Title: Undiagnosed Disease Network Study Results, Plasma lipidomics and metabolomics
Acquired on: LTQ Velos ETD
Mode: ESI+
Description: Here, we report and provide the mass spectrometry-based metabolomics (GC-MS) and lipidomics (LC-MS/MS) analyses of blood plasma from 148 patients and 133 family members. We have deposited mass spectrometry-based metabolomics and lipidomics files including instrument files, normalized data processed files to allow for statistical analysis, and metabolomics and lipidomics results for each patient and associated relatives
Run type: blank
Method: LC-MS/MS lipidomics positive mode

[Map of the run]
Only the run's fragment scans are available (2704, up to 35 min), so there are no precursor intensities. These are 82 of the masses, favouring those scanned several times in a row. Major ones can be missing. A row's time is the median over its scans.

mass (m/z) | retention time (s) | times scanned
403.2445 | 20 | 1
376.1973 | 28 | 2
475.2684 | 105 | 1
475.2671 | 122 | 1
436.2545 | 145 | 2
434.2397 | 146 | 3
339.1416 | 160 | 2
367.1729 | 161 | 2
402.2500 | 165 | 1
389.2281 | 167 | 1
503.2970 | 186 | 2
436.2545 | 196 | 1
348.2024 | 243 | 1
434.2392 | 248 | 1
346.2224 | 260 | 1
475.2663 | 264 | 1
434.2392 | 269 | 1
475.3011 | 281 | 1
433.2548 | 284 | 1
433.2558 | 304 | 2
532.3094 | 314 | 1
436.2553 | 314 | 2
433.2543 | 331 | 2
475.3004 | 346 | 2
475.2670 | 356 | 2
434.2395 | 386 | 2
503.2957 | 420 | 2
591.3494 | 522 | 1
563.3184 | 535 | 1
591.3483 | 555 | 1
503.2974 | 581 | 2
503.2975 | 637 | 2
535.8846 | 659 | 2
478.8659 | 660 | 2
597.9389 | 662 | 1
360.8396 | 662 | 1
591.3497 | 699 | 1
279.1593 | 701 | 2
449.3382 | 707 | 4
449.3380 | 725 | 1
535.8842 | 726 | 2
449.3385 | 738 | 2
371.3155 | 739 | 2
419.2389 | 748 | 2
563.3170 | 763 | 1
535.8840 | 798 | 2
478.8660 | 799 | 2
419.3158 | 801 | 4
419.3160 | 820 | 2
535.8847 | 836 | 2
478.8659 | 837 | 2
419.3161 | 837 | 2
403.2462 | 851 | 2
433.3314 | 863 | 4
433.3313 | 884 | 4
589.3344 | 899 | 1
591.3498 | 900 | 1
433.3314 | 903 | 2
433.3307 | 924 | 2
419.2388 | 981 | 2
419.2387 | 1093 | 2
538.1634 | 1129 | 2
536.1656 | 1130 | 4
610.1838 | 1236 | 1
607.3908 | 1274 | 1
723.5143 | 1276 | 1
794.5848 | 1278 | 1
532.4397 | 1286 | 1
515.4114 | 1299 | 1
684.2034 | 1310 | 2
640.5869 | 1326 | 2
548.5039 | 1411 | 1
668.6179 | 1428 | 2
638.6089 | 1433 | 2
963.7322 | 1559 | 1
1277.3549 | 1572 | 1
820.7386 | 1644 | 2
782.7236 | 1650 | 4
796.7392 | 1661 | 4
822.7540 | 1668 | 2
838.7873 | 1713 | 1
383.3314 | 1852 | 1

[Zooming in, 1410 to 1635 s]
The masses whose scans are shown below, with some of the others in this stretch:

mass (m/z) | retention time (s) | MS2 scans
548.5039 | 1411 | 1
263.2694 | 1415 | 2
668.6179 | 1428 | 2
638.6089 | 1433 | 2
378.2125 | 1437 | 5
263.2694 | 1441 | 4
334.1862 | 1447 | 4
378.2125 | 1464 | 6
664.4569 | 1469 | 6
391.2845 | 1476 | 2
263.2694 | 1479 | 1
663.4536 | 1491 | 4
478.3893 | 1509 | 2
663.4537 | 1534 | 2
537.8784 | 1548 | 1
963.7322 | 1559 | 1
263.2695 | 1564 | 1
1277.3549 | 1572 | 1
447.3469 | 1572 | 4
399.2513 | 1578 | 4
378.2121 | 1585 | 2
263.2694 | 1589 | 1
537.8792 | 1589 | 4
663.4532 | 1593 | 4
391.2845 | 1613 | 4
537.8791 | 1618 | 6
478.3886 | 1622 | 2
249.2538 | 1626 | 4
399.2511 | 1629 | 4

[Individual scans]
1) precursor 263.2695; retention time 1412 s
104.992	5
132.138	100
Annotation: Ion formula probably C14H35N2O2+.
Assigned peaks:
  132.138 C7H18NO+

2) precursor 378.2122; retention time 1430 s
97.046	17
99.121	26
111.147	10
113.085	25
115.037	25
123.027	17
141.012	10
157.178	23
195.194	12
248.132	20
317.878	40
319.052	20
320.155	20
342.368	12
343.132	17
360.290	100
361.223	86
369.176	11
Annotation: Ion formula probably C17H32NO8+. A better scan would help confirm this.

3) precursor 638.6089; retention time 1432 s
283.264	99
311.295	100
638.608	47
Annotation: Composition C40H80NO4+; not identified further.
Assigned peaks:
  283.264 C18H35O2+
  311.295 C20H39O2+
  638.608 C40H80NO4+ precursor

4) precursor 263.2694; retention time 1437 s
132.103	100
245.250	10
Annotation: Ion formula probably C14H35N2O2+. A better scan would help confirm this.

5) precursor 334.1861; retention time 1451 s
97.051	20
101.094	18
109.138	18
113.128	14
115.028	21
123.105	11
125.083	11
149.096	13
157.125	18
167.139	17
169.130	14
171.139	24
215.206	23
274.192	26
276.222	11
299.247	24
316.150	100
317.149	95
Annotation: By mass alone: 97.051 C3H5N4+. No confident formula. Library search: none.

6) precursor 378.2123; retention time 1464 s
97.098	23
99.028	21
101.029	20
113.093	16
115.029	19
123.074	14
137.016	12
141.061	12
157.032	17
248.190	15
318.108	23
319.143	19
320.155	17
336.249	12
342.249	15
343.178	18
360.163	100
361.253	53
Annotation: Ion formula probably C17H32NO8+. A better scan would help confirm this.

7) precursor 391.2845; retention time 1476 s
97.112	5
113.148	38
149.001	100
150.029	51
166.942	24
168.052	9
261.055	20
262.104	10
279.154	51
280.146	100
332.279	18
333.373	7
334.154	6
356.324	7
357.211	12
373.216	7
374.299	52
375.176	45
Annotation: Ion formula probably C24H39O4+. Some main peaks are unassigned, so the spectrum may be mixed.

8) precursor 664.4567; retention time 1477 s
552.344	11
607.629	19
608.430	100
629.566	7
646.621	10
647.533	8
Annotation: Candidate ion formulas, none certain: C34H67NO9P+, score 0.24. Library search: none.

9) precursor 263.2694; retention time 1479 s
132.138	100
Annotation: Ion formula probably C14H35N2O2+.
Assigned peaks:
  132.138 C7H18NO+

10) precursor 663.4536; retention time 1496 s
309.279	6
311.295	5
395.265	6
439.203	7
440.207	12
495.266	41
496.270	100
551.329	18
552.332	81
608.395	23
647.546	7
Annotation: [M+H]+ of C42H63O4P, probably Tris(2,4-di-tert-butylphenyl)phosphate, CC(C)(C)c1ccc(OP(=O)(Oc2ccc(C(C)(C)C)cc2C(C)(C)C)Oc2ccc(C(C)(C)C)cc2C(C)(C)C)c(C(C)(C)C)c1.

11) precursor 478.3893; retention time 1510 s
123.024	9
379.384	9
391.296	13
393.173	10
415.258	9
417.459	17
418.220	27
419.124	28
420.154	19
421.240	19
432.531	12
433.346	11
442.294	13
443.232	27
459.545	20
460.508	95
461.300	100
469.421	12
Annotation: Ion formula probably C29H52NO4+. A better scan would help confirm this.

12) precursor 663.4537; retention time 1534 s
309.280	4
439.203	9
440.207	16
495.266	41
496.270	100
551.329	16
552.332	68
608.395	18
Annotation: [M+H]+ of C42H63O4P, probably Tris(2,4-di-tert-butylphenyl)phosphate, CC(C)(C)c1ccc(OP(=O)(Oc2ccc(C(C)(C)C)cc2C(C)(C)C)Oc2ccc(C(C)(C)C)cc2C(C)(C)C)c(C(C)(C)C)c1.

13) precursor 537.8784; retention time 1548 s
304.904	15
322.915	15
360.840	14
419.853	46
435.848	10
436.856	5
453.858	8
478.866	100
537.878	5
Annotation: Reads as inorganic or metal-containing ion.

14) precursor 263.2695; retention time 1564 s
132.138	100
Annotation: Ion formula probably C14H35N2O2+.
Assigned peaks:
  132.138 C7H18NO+

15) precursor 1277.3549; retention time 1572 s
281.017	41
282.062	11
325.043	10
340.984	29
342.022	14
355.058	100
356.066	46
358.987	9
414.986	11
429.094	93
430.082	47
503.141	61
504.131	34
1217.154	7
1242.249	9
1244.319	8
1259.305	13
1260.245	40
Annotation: Reads as siloxane background ion. A better scan would help confirm this.

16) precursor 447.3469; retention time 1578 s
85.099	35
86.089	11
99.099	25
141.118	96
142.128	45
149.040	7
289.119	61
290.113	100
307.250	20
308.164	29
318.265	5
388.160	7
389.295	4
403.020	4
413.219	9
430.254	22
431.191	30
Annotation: Ion formula probably C28H47O4+. A better scan would help confirm this. Some main peaks are unassigned, so the spectrum may be mixed.

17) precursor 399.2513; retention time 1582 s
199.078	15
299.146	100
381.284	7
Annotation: Composition C18H40O7P+; not identified further. A better scan would help confirm this. Some main peaks are unassigned, so the spectrum may be mixed.

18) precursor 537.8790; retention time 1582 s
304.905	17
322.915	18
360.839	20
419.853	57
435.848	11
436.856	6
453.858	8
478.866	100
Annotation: Reads as inorganic or metal-containing ion.

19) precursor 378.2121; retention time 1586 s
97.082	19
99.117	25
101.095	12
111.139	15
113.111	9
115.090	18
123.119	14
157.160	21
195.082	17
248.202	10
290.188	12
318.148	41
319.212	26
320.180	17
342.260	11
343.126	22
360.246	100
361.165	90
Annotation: By mass alone: 99.117 C7H15+. No confident formula. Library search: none.

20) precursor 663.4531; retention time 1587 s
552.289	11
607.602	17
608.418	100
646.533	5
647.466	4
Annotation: Ion formula probably C42H64O4P+. A better scan would help confirm this.

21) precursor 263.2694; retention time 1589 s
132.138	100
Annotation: Ion formula probably C14H35N2O2+.
Assigned peaks:
  132.138 C7H18NO+

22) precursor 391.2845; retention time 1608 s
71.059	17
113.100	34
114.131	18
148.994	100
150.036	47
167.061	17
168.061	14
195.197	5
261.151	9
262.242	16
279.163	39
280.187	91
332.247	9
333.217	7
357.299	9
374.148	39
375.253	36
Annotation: Ion formula probably C24H39O4+. Some main peaks are unassigned, so the spectrum may be mixed.

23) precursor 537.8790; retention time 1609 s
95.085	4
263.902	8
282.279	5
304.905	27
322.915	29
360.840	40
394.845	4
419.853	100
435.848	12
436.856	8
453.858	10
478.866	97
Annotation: Reads as inorganic or metal-containing ion.

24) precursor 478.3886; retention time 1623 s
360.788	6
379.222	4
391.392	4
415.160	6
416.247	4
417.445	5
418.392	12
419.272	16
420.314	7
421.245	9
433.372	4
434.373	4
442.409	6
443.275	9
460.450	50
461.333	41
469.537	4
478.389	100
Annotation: Ion formula probably C29H52NO4+. A better scan would help confirm this.

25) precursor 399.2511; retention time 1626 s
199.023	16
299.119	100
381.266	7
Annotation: Composition C18H40O7P+; not identified further. A better scan would help confirm this. Some main peaks are unassigned, so the spectrum may be mixed.

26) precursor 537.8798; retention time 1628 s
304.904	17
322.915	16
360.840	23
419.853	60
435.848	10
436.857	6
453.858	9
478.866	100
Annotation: Reads as inorganic or metal-containing ion.

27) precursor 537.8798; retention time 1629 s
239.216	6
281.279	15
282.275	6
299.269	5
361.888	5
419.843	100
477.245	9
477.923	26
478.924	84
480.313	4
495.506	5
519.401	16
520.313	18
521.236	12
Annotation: Reads as inorganic or metal-containing ion. A better scan would help confirm this.

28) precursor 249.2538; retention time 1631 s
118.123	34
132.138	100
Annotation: By mass alone: 132.138 C7H18NO+, 118.123 C6H16NO+. No confident formula. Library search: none.

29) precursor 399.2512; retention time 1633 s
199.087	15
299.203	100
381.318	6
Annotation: Composition C18H40O7P+; not identified further. A better scan would help confirm this. Some main peaks are unassigned, so the spectrum may be mixed.

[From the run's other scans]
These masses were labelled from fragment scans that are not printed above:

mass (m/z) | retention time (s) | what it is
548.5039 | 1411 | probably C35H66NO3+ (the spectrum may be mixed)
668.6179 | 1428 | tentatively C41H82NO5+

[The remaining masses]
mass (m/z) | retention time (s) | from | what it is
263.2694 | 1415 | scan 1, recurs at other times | tentatively C14H35N2O2+ (perhaps background, or a peak's tail)
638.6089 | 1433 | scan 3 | C40H80NO4+
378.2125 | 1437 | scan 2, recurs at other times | tentatively C17H32NO8+ (perhaps background, or a peak's tail)
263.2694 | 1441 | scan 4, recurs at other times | tentatively C14H35N2O2+ (perhaps background, or a peak's tail)
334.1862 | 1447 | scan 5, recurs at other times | unknown (perhaps background, or a peak's tail)
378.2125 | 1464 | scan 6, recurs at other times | tentatively C17H32NO8+ (perhaps background, or a peak's tail)
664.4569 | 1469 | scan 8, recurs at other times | unknown (perhaps background, or a peak's tail)
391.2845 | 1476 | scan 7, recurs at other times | tentatively C24H39O4+ (the spectrum may be mixed) (perhaps background, or a peak's tail)
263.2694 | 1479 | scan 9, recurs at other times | tentatively C14H35N2O2+ (perhaps background, or a peak's tail)
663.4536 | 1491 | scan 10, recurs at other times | likely Tris(2,4-di-tert-butylphenyl)phosphate, C42H63O4P [M+H]+, usually a lab contaminant (perhaps background, or a peak's tail)
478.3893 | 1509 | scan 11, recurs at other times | tentatively C29H52NO4+ (perhaps background, or a peak's tail)
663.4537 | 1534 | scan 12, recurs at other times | likely Tris(2,4-di-tert-butylphenyl)phosphate, C42H63O4P [M+H]+, usually a lab contaminant (perhaps background, or a peak's tail)
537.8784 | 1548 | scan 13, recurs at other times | probably an inorganic or metal-containing ion (perhaps background, or a peak's tail)
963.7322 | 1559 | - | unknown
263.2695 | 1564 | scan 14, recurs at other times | tentatively C14H35N2O2+ (perhaps background, or a peak's tail)
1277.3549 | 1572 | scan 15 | probably a siloxane background ion
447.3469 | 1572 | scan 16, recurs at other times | tentatively C28H47O4+ (the spectrum may be mixed) (perhaps background, or a peak's tail)
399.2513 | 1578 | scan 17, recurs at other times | probably C18H40O7P+ (the spectrum may be mixed) (perhaps background, or a peak's tail)
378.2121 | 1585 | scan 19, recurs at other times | unknown (perhaps background, or a peak's tail)
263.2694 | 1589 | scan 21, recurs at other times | tentatively C14H35N2O2+ (perhaps background, or a peak's tail)
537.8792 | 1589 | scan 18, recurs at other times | probably an inorganic or metal-containing ion (perhaps background, or a peak's tail)
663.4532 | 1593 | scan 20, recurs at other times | tentatively C42H64O4P+ (perhaps background, or a peak's tail)
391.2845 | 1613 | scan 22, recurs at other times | tentatively C24H39O4+ (the spectrum may be mixed) (perhaps background, or a peak's tail)
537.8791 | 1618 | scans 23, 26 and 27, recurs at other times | probably an inorganic or metal-containing ion (perhaps background, or a peak's tail)
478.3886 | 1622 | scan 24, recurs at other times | tentatively C29H52NO4+ (perhaps background, or a peak's tail)
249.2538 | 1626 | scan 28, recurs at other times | unknown (perhaps background, or a peak's tail)
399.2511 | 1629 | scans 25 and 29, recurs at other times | probably C18H40O7P+ (the spectrum may be mixed) (perhaps background, or a peak's tail)